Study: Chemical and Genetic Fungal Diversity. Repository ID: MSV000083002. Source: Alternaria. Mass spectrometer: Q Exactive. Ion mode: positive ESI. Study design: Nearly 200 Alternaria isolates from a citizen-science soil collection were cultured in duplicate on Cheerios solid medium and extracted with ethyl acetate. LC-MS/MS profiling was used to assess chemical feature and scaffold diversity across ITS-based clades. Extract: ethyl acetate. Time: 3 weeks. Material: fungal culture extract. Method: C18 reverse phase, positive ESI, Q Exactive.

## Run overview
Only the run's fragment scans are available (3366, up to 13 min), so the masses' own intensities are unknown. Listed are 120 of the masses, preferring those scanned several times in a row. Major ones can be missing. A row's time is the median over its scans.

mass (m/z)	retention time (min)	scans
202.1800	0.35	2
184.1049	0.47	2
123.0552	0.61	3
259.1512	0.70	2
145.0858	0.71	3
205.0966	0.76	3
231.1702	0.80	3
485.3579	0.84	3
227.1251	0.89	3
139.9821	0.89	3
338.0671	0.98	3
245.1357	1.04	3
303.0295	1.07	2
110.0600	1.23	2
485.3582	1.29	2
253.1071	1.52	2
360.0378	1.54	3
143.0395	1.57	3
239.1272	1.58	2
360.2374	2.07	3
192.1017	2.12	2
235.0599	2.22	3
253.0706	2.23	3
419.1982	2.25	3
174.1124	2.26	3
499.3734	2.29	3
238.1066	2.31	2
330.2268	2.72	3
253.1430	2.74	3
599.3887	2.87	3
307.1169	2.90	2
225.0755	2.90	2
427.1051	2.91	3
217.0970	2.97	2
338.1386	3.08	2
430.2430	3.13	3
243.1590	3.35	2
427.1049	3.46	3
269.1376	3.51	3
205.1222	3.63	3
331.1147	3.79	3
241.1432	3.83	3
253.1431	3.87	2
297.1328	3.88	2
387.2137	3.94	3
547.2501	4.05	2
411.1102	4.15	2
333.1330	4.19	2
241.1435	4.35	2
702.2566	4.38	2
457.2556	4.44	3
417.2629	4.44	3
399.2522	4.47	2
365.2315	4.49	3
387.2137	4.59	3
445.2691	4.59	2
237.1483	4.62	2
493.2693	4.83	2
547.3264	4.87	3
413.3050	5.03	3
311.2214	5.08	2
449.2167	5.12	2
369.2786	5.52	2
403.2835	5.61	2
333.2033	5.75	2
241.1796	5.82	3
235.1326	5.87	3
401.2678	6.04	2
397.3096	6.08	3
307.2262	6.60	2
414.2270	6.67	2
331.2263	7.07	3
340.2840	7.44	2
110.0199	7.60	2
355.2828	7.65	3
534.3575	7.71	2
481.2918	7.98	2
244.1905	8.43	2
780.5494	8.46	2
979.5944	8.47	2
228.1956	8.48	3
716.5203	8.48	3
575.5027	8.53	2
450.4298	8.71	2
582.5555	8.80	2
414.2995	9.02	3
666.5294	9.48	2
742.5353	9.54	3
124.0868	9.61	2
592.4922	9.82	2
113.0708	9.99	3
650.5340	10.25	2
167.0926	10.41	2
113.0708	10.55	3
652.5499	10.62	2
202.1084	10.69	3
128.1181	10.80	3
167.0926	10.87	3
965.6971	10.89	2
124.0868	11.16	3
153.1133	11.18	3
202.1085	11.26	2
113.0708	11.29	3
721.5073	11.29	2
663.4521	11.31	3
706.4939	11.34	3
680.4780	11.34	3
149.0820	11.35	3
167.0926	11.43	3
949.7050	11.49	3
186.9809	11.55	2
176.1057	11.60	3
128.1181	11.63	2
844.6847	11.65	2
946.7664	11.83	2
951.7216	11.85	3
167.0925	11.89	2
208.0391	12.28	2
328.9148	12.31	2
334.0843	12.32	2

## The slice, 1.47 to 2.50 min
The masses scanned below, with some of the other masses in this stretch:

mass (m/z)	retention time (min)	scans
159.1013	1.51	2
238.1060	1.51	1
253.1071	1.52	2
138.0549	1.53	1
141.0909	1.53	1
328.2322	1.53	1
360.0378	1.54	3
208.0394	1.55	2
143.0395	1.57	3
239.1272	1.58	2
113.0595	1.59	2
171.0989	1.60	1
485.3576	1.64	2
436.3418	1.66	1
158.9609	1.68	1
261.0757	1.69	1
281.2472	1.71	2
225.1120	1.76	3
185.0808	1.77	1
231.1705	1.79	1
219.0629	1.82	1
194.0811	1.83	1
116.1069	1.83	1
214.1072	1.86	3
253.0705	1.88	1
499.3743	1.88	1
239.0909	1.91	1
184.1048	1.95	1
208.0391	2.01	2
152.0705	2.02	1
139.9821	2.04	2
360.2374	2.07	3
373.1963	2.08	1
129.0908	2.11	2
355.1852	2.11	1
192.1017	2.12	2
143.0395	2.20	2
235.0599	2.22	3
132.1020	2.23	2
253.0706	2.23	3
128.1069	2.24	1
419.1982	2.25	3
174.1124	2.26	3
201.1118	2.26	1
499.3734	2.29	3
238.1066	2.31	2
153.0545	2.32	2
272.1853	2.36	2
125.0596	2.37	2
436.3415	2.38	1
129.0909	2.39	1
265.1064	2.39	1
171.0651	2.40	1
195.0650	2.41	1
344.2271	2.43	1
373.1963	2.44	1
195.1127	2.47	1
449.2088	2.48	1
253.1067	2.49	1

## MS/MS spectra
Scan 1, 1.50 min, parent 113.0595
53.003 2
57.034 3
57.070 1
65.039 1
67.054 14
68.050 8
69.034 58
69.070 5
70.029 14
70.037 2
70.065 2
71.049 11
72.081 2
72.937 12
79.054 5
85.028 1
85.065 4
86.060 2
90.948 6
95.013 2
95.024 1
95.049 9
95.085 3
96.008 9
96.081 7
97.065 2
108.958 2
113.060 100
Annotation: Composition C6H9O2+; not identified further.
Peak formulas, by exact mass:
- 57.034 = C3H5O+ (C3H4O lost)
- 67.054 = C5H7+ (CH2O2 lost)
- 69.034 = C4H5O+ (C2H4O lost)
- 69.070 = C5H9+ (CO2 lost)
- 71.049 = C4H7O+ (C2H2O lost)
- 85.065 = C5H9O+ (CO lost)
- 95.049 = C6H7O+ (H2O lost)
- 113.060 = C6H9O2+ precursor
Candidates for C6H10O3 [M+H-H2O]+, with the chance of each:
- 0.14 (Hydroxyethyl)methacrylate, C=C(C)C(=O)OCCO
- 0.86 other

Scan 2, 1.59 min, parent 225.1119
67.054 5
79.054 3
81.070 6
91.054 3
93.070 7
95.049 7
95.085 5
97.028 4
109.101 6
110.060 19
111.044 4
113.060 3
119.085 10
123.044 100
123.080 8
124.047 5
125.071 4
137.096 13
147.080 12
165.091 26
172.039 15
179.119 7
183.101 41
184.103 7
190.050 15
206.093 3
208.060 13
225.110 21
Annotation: C12H17O4+; most likely C12H16O4 as [M+H]+. No structure assigned.
Peak formulas, by exact mass:
- 67.054 = C5H7+
- 81.070 = C6H9+
- 93.070 = C7H9+
- 95.049 = C6H7O+
- 95.085 = C7H11+
- 97.028 = C5H5O2+
- 109.101 = C8H13+
- 119.085 = C9H11+
- 123.044 = C7H7O2+
- 123.080 = C8H11O+
- 137.096 = C9H13O+ (C3H4O3 lost)
- 147.080 = C10H11O+ (C2H6O3 lost)
- 165.091 = C10H13O2+ (C2H4O2 lost)
- 183.101 = C10H15O3+ (C2H2O lost)
- 225.110 = C12H17O4+ precursor

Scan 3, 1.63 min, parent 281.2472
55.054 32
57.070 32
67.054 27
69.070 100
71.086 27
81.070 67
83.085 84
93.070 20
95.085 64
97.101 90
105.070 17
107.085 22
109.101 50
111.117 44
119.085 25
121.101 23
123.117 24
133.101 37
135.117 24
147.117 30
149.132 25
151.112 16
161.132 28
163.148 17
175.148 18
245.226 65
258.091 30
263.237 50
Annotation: Composition C18H33O2+; not identified further. Likely class: Fatty Acyls.
Peak formulas, by exact mass:
- 55.054 = C4H7+
- 57.070 = C4H9+
- 67.054 = C5H7+
- 69.070 = C5H9+
- 71.086 = C5H11+
- 81.070 = C6H9+
- 83.085 = C6H11+
- 93.070 = C7H9+
- 95.085 = C7H11+
- 97.101 = C7H13+
- 105.070 = C8H9+
- 107.085 = C8H11+
- 109.101 = C8H13+
- 111.117 = C8H15+
- 119.085 = C9H11+
- 123.117 = C9H15+
- 133.101 = C10H13+
- 135.117 = C10H15+
- 147.117 = C11H15+
- 149.132 = C11H17+
- 151.112 = C10H15O+
- 163.148 = C12H19+
- 245.226 = C18H29+ (2 H2O lost)
- 263.237 = C18H31O+ (H2O lost)

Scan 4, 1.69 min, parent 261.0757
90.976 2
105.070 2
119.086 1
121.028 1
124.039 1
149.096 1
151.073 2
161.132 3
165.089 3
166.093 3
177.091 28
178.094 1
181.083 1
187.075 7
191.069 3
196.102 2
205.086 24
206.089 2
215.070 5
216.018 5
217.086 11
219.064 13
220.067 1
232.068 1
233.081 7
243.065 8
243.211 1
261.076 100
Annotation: C14H13O5+; most likely C14H12O5 as [M+H]+. No structure assigned.
Peak formulas, by exact mass:
- 105.070 = C8H9+
- 121.028 = C7H5O2+
- 177.091 = C11H13O2+ (C3O3 lost)
- 187.075 = C12H11O2+ (C2H2O3 lost)
- 191.069 = C11H11O3+ (C3H2O2 lost)
- 205.086 = C12H13O3+ (C2O2 lost)
- 215.070 = C13H11O3+ (CH2O2 lost)
- 217.086 = C13H13O3+ (CO2 lost)
- 219.064 = C12H11O4+ (C2H2O lost)
- 233.081 = C13H13O4+ (CO lost)
- 243.065 = C14H11O4+ (H2O lost)
- 261.076 = C14H13O5+ precursor
Candidates for C14H12O5 [M+H]+, with the chance of each:
- 0.06 COc1cc(O)c2c(=O)oc3c(c2c1)C(=O)CC3C
- 0.06 1-deoxyrubralactone, COc1cc(O)c2c(=O)oc3c(c2c1)C(C)CC3=O
- 0.04 6-hydroxy-2,3,8-trimethyl-4-oxochromene-5,7-dicarbaldehyde, Cc1oc2c(C)c(C=O)c(O)c(C=O)c2c(=O)c1C
- 0.84 other

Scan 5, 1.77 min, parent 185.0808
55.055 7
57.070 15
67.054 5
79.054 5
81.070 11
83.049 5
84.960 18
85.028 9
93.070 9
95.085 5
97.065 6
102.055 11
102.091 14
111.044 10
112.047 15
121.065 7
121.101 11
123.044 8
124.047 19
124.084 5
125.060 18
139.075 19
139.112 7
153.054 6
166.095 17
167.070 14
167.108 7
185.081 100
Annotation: Composition C9H13O4+; not identified further.
Peak formulas, by exact mass:
- 55.055 = C4H7+
- 57.070 = C4H9+
- 67.054 = C5H7+
- 79.054 = C6H7+
- 81.070 = C6H9+
- 83.049 = C5H7O+
- 85.028 = C4H5O2+
- 93.070 = C7H9+ (C2H4O4 lost)
- 95.085 = C7H11+ (C2H2O4 lost)
- 97.065 = C6H9O+ (C3H4O3 lost)
- 111.044 = C6H7O2+ (C3H6O2 lost)
- 121.065 = C8H9O+ (CH2O2 + H2O lost)
- 123.044 = C7H7O2+ (C2H6O2 lost)
- 125.060 = C7H9O2+ (C2H4O2 lost)
- 139.075 = C8H11O2+ (CH2O2 lost)
- 153.054 = C8H9O3+ (CH4O lost)
- 167.070 = C9H11O3+ (H2O lost)
- 185.081 = C9H13O4+ precursor
Candidates, with the chance of each:
- 0.04 Asperochrin D, CC(O)C(O)C=C1C(=O)OC(C)C1O as [M+H-H2O]+
- 0.03 9,10-dimethyl-2,4,7-trioxatricyclo[4.3.1.03,8]decan-5-one, CC1C2OC3C(OC2=O)OC1C3C as [M+H]+
- 0.03 Aspiketolactonol, CC(=O)CC1=CC(C(C)O)OC1=O as [M+H]+
- 0.90 other

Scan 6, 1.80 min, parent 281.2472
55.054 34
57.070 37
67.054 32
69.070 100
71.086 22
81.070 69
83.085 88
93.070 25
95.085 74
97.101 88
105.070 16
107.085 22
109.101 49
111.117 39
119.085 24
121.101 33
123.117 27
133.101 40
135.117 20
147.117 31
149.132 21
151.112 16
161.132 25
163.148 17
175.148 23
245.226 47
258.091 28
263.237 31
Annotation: Composition C18H33O2+; not identified further. Likely class: Fatty Acyls.
Peak formulas, by exact mass:
- 55.054 = C4H7+
- 57.070 = C4H9+
- 67.054 = C5H7+
- 69.070 = C5H9+
- 71.086 = C5H11+
- 81.070 = C6H9+
- 83.085 = C6H11+
- 93.070 = C7H9+
- 95.085 = C7H11+
- 97.101 = C7H13+
- 105.070 = C8H9+
- 107.085 = C8H11+
- 109.101 = C8H13+
- 111.117 = C8H15+
- 119.085 = C9H11+
- 123.117 = C9H15+
- 133.101 = C10H13+
- 135.117 = C10H15+
- 147.117 = C11H15+
- 149.132 = C11H17+
- 151.112 = C10H15O+
- 163.148 = C12H19+
- 245.226 = C18H29+ (2 H2O lost)
- 263.237 = C18H31O+ (H2O lost)

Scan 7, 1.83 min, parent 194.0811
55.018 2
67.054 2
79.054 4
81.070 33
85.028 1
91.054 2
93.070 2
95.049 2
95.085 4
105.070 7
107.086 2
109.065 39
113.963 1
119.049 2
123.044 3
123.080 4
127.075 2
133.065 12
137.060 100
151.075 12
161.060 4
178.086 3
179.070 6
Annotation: Composition C10H12NO3+; not identified further.
Peak formulas, by exact mass:
- 81.070 = C6H9+
- 95.085 = C7H11+ (C3HNO3 lost)
- 105.070 = C8H9+ (C2H3NO3 lost)
- 109.065 = C7H9O+ (C3H3NO2 lost)
- 123.080 = C8H11O+ (C2HNO2 lost)
- 133.065 = C9H9O+ (CH3NO2 lost)
- 137.060 = C8H9O2+ (C2H3NO lost)
- 151.075 = C9H11O2+ (HNCO lost)

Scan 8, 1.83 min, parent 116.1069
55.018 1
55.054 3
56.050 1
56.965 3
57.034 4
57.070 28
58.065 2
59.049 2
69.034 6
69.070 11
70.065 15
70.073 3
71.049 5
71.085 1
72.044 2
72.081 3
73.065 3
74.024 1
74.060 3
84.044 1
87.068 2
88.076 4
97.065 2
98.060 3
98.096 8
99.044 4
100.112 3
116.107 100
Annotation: Composition C6H14NO+; not identified further.
Peak formulas, by exact mass:
- 55.018 = C3H3O+
- 55.054 = C4H7+ (C2H7NO lost)
- 56.050 = C3H6N+ (C3H8O lost)
- 57.034 = C3H5O+ (C3H9N lost)
- 57.070 = C4H9+ (C2H5NO lost)
- 58.065 = C3H8N+ (C3H6O lost)
- 59.049 = C3H7O+ (C3H7N lost)
- 69.070 = C5H9+ (CH5NO lost)
- 70.065 = C4H8N+ (C2H6O lost)
- 71.049 = C4H7O+ (C2H7N lost)
- 71.085 = C5H11+ (CH3NO lost)
- 72.044 = C3H6NO+ (C3H8 lost)
- 72.081 = C4H10N+ (C2H4O lost)
- 73.065 = C4H9O+ (C2H5N lost)
- 74.060 = C3H8NO+ (C3H6 lost)
- 88.076 = C4H10NO+ (C2H4 lost)
- 98.096 = C6H12N+ (H2O lost)
- 116.107 = C6H14NO+ precursor

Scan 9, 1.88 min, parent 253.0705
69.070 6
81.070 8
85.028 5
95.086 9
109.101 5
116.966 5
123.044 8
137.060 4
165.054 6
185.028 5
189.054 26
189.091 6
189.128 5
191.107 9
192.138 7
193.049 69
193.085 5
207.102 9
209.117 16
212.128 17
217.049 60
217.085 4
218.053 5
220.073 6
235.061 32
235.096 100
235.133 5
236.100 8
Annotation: C12H13O6+; most likely C12H12O6 as [M+H]+. No structure assigned.
Peak formulas, by exact mass:
- 69.070 = C5H9+
- 81.070 = C6H9+
- 85.028 = C4H5O2+
- 123.044 = C7H7O2+
- 137.060 = C8H9O2+
- 165.054 = C9H9O3+ (C3H4O3 lost)
- 189.054 = C11H9O3+ (CH2O2 + H2O lost)
- 193.049 = C10H9O4+ (C2H4O2 lost)
- 217.049 = C12H9O4+ (2 H2O lost)
- 235.061 = C12H11O5+ (H2O lost)

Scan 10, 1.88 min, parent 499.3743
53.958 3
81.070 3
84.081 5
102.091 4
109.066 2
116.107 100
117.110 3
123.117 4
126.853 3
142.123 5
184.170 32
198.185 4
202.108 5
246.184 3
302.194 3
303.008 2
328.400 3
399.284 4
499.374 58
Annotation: C27H51N2O6+; most likely C27H50N2O6 as [M+H]+. No structure assigned.
Peak formulas, by exact mass:
- 84.081 = C5H10N+
- 102.091 = C5H12NO+
- 116.107 = C6H14NO+
- 123.117 = C9H15+
- 142.123 = C8H16NO+
- 184.170 = C11H22NO+
- 399.284 = C21H39N2O5+
- 499.374 = C27H51N2O6+ precursor

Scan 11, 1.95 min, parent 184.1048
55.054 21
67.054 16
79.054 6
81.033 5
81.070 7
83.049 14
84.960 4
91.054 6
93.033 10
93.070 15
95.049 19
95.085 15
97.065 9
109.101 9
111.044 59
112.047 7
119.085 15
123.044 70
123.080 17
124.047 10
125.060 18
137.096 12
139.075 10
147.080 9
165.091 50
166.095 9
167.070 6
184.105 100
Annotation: C10H15O3+; most likely C10H14O3 as [M+H]+. No structure assigned. What was isolated is the M+1 isotope of that ion.

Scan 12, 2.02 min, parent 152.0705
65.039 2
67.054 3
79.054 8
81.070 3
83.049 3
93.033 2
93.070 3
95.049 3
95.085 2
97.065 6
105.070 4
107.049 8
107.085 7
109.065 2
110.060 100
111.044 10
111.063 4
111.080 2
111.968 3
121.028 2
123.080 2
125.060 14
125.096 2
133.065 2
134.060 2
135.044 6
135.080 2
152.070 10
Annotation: Composition C8H10NO2+; not identified further.
Peak formulas, by exact mass:
- 79.054 = C6H7+ (C2H3NO2 lost)
- 97.065 = C6H9O+ (C2HNO lost)
- 107.049 = C7H7O+ (CH3NO lost)
- 110.060 = C6H8NO+ (C2H2O lost)
- 111.044 = C6H7O2+ (C2H3N lost)
- 125.060 = C7H9O2+ (HCN lost)
- 135.044 = C8H7O2+ (NH3 lost)
- 152.070 = C8H10NO2+ precursor

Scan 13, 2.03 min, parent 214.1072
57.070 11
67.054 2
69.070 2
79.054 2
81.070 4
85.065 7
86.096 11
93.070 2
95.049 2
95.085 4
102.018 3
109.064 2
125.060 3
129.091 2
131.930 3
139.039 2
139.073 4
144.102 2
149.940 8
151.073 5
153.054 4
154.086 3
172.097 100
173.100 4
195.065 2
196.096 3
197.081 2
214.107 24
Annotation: Composition C10H16NO4+; not identified further.
Peak formulas, by exact mass:
- 57.070 = C4H9+
- 85.065 = C5H9O+
- 86.096 = C5H12N+
- 172.097 = C8H14NO3+ (C2H2O lost)
- 214.107 = C10H16NO4+ precursor

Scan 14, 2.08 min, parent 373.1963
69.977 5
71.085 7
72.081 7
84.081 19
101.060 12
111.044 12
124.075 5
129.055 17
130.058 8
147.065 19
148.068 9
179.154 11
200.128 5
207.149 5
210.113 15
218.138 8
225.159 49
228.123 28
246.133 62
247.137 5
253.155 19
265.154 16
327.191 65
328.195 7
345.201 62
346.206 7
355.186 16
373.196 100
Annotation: Composition C17H29N2O7+; not identified further.
Peak formulas, by exact mass:
- 71.085 = C5H11+
- 72.081 = C4H10N+
- 84.081 = C5H10N+
- 101.060 = C5H9O2+
- 111.044 = C6H7O2+
- 124.075 = C7H10NO+
- 129.055 = C6H9O3+
- 147.065 = C6H11O4+
- 179.154 = C11H19N2+
- 200.128 = C10H18NO3+
- 207.149 = C12H19N2O+
- 210.113 = C11H16NO3+
- 218.138 = C10H20NO4+
- 225.159 = C12H21N2O2+
- 228.123 = C11H18NO4+
- 246.133 = C11H20NO5+
- 253.155 = C13H21N2O3+
- 265.154 = C14H21N2O3+
- 327.191 = C16H27N2O5+ (CH2O2 lost)
- 345.201 = C16H29N2O6+ (CO lost)
- 355.186 = C17H27N2O6+ (H2O lost)
- 373.196 = C17H29N2O7+ precursor

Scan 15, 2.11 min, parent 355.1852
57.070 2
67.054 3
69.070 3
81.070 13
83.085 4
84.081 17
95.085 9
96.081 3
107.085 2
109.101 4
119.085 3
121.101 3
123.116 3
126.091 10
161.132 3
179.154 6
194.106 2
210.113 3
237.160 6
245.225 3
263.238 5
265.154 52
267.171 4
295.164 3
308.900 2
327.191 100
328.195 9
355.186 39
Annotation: Composition C17H27N2O6+; not identified further.
Peak formulas, by exact mass:
- 81.070 = C6H9+
- 84.081 = C5H10N+
- 95.085 = C7H11+
- 126.091 = C7H12NO+
- 179.154 = C11H19N2+
- 237.160 = C13H21N2O2+
- 265.154 = C14H21N2O3+ (C3H6O3 lost)
- 327.191 = C16H27N2O5+ (CO lost)
- 355.186 = C17H27N2O6+ precursor

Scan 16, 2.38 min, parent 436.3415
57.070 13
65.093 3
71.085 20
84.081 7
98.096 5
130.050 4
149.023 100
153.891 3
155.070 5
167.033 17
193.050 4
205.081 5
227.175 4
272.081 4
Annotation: C26H46NO4+; most likely C26H42O4 as [M+NH4]+. No structure assigned. Likely class: Benzene and substituted derivatives.
Peak formulas, by exact mass:
- 57.070 = C4H9+
- 71.085 = C5H11+
- 149.023 = C8H5O3+
- 155.070 = C8H11O3+
- 167.033 = C8H7O4+
- 193.050 = C10H9O4+

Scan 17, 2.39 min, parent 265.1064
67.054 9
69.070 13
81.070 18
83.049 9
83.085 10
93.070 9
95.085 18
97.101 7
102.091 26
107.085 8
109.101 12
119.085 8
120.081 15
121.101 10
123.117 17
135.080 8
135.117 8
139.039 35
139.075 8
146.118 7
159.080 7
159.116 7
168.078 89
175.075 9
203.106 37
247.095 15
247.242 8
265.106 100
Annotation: Precursor ion composition C14H17O5+; no structure assigned.
Peak formulas, by exact mass:
- 67.054 = C5H7+
- 69.070 = C5H9+
- 81.070 = C6H9+
- 83.049 = C5H7O+
- 83.085 = C6H11+
- 93.070 = C7H9+
- 95.085 = C7H11+
- 97.101 = C7H13+
- 107.085 = C8H11+
- 109.101 = C8H13+
- 119.085 = C9H11+
- 135.080 = C9H11O+
- 135.117 = C10H15+
- 139.039 = C7H7O3+
- 139.075 = C8H11O2+
- 159.080 = C11H11O+
- 159.116 = C12H15+
- 168.078 = C9H12O3+•
- 175.075 = C11H11O2+ (C3H6O3 lost)
- 203.106 = C13H15O2+ (CH2O3 lost)
- 247.095 = C14H15O4+ (H2O lost)
- 265.106 = C14H17O5+ precursor

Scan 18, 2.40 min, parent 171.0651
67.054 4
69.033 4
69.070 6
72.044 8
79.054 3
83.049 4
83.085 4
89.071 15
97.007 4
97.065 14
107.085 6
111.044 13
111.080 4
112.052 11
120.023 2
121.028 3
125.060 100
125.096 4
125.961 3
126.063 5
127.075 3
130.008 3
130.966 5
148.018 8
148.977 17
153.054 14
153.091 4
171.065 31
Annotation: C8H11O4+; most likely C8H10O4 as [M+H]+. No structure assigned.
Peak formulas, by exact mass:
- 67.054 = C5H7+
- 69.070 = C5H9+
- 83.085 = C6H11+ (C2O4 lost)
- 97.065 = C6H9O+ (C2H2O3 lost)
- 111.044 = C6H7O2+ (C2H4O2 lost)
- 125.060 = C7H9O2+ (CH2O2 lost)
- 153.054 = C8H9O3+ (H2O lost)
- 171.065 = C8H11O4+ precursor
Candidates for C8H10O4 [M+H]+, with the chance of each:
- 0.15 Penicillic acid, C=C(C)C(=O)C(=CC(=O)O)OC
- 0.06 5-hydroxy-4-methoxy-5-prop-1-en-2-ylfuran-2-one, C=C(C)C1(O)OC(=O)C=C1OC
- 0.79 other

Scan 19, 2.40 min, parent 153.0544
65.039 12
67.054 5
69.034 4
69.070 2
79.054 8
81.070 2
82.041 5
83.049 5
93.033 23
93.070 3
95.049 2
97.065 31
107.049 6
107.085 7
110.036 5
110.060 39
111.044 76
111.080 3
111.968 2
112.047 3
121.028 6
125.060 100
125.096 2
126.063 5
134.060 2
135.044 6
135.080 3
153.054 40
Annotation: Comes out with scan 18, and together they fit one molecule, C8H10O4, as [M+H]+ there and [M+H-H2O]+ here. That would make the ion C8H9O3+.
Peak formulas, by exact mass:
- 65.039 = C5H5+ (C3H4O3 lost)
- 67.054 = C5H7+ (C3H2O3 lost)
- 79.054 = C6H7+ (C2H2O3 lost)
- 83.049 = C5H7O+ (C3H2O2 lost)
- 93.033 = C6H5O+ (C2H4O2 lost)
- 97.065 = C6H9O+ (C2O2 lost)
- 107.049 = C7H7O+ (CH2O2 lost)
- 111.044 = C6H7O2+ (C2H2O lost)
- 121.028 = C7H5O2+ (CH4O lost)
- 125.060 = C7H9O2+ (CO lost)
- 135.044 = C8H7O2+ (H2O lost)
- 153.054 = C8H9O3+ precursor

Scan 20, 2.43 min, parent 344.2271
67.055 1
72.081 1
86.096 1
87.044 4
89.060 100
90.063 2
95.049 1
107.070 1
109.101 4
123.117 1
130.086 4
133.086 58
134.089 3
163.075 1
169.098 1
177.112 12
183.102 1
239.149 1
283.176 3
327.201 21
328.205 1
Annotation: [M+NH4]+ of C14H30O8: heptaethylene glycol, OCCOCCOCCOCCOCCOCCOCCO.
Peak formulas, by exact mass:
- 87.044 = C4H7O2+
- 89.060 = C4H9O2+ (piece *CCOCCO)
- 133.086 = C6H13O3+ (piece *CCOCCOCCO)
- 177.112 = C8H17O4+ (piece *CCOCCOCCOCCO)
- 327.201 = C14H31O8+ (NH3 lost)
Candidates for C14H30O8 [M+NH4]+, with the chance of each:
- 0.96 heptaethylene glycol, OCCOCCOCCOCCOCCOCCOCCO
- 0.04 other

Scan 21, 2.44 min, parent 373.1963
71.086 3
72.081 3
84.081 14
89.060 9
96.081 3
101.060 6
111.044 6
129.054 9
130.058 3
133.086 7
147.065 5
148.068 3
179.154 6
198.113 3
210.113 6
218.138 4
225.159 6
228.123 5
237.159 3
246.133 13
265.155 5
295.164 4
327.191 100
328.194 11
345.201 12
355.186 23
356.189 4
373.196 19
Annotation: C17H29N2O7+; most likely C17H28N2O7 as [M+H]+. No structure assigned.
Peak formulas, by exact mass:
- 84.081 = C5H10N+
- 89.060 = C4H9O2+
- 101.060 = C5H9O2+
- 111.044 = C6H7O2+
- 129.054 = C6H9O3+
- 133.086 = C6H13O3+
- 147.065 = C6H11O4+
- 179.154 = C11H19N2+
- 210.113 = C11H16NO3+
- 225.159 = C12H21N2O2+
- 228.123 = C11H18NO4+
- 246.133 = C11H20NO5+
- 265.155 = C14H21N2O3+
- 327.191 = C16H27N2O5+ (CH2O2 lost)
- 345.201 = C16H29N2O6+ (CO lost)
- 355.186 = C17H27N2O6+ (H2O lost)
- 373.196 = C17H29N2O7+ precursor

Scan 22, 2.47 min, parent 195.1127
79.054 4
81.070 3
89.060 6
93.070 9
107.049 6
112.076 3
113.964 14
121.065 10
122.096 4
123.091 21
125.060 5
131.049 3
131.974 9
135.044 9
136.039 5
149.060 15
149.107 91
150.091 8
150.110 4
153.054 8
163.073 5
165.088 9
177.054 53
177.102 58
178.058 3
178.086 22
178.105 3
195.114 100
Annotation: Composition C10H15N2O2+; not identified further.
Peak formulas, by exact mass:
- 79.054 = C6H7+
- 93.070 = C7H9+
- 107.049 = C7H7O+ (C3H8N2O lost)
- 121.065 = C8H9O+ (C2H6N2O lost)
- 123.091 = C7H11N2+ (C3H4O2 lost)
- 125.060 = C7H9O2+ (C3H6N2 lost)
- 135.044 = C8H7O2+ (C2H8N2 lost)
- 136.039 = C7H6NO2+ (C3H9N lost)
- 149.060 = C9H9O2+ (CH6N2 lost)
- 149.107 = C9H13N2+ (CH2O2 lost)
- 150.091 = C9H12NO+ (CH3NO lost)
- 177.102 = C10H13N2O+ (H2O lost)
- 178.086 = C10H12NO2+ (NH3 lost)
- 195.114 = C10H15N2O2+ precursor
Candidates for C10H14N2O2 [M+H]+, with the chance of each:
- 0.11 3-ethyl-4-(1H-imidazol-5-ylmethyl)oxolan-2-one, CCC1C(=O)OCC1Cc1cnc[nH]1
- 0.07 Laccarin, CC(O)=C1C(O)=NC2C1=NCCC2C
- 0.04 3-(4,5,6,7-tetrahydro-1H-benzimidazol-2-yl)propanoic acid, O=C(O)CCc1nc2c([nH]1)CCCC2
- 0.78 other

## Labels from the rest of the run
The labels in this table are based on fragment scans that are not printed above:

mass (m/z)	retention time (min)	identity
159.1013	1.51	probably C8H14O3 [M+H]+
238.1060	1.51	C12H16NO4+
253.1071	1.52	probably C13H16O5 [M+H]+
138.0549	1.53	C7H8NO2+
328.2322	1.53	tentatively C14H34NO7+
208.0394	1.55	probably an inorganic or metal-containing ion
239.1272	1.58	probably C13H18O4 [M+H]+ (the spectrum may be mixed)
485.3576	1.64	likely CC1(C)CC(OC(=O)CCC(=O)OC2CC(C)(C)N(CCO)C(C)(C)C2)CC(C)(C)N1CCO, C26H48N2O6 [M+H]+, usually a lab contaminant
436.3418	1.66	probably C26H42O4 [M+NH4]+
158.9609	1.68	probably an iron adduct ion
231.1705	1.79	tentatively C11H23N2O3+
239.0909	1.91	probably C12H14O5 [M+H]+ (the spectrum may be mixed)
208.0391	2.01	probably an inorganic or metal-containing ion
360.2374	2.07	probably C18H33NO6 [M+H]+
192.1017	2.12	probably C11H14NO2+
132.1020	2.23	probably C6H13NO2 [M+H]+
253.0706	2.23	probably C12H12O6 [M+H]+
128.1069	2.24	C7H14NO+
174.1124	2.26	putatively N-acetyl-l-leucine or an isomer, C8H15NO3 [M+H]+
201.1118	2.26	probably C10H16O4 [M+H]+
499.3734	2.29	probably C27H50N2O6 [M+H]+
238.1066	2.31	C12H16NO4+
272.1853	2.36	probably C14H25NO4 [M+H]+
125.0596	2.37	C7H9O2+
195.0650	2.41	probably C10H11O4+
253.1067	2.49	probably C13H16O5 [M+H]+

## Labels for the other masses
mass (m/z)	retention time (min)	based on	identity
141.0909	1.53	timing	probably [M+H-H2O]+ of the molecule that gives 159.1013 (C8H14O3)
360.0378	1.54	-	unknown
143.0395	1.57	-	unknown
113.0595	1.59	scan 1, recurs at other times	C6H9O2+ (perhaps background, or a peak's tail)
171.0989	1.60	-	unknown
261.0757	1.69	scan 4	probably C14H12O5 [M+H]+
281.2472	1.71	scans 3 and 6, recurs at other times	C18H33O2+ (perhaps background, or a peak's tail)
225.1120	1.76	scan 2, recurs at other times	probably C12H16O4 [M+H]+ (perhaps background, or a peak's tail)
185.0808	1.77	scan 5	C9H13O4+
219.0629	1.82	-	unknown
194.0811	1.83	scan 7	C10H12NO3+
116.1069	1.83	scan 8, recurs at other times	C6H14NO+ (perhaps background, or a peak's tail)
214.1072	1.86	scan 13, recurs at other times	C10H16NO4+ (perhaps background, or a peak's tail)
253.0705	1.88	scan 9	probably C12H12O6 [M+H]+
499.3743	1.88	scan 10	probably C27H50N2O6 [M+H]+
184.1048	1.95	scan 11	perhaps an isotope peak of C10H15O3+
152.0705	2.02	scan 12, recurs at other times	C8H10NO2+ (perhaps background, or a peak's tail)
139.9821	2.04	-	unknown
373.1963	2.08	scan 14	C17H29N2O7+
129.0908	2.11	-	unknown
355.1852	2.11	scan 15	C17H27N2O6+
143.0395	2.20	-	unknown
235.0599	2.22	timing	probably [M+H-H2O]+ of the molecule that gives 253.0706 (C12H12O6)
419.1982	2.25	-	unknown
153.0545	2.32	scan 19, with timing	probably [M+H-H2O]+ of the molecule that gives 171.0651 (C8H10O4)
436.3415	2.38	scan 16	probably C26H42O4 [M+NH4]+
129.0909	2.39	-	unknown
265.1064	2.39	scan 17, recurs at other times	C14H17O5+ (perhaps background, or a peak's tail)
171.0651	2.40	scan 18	probably C8H10O4 [M+H]+
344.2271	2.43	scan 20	heptaethylene glycol, C14H30O8 [M+NH4]+, usually a lab contaminant
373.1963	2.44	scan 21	probably C17H28N2O7 [M+H]+
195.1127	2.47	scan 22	C10H15N2O2+
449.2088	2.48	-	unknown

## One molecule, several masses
- At 1.51 min, 2 masses probably come from one molecule, C8H14O3: 159.1013 [M+H]+ and 141.0909 [M+H-H2O]+.
- At 2.23 min, 2 masses probably come from one molecule, C12H12O6: 253.0706 [M+H]+ and 235.0599 [M+H-H2O]+.
- At 2.40 min, 2 masses probably come from one molecule, C8H10O4: 171.0651 [M+H]+ and 153.0545 [M+H-H2O]+.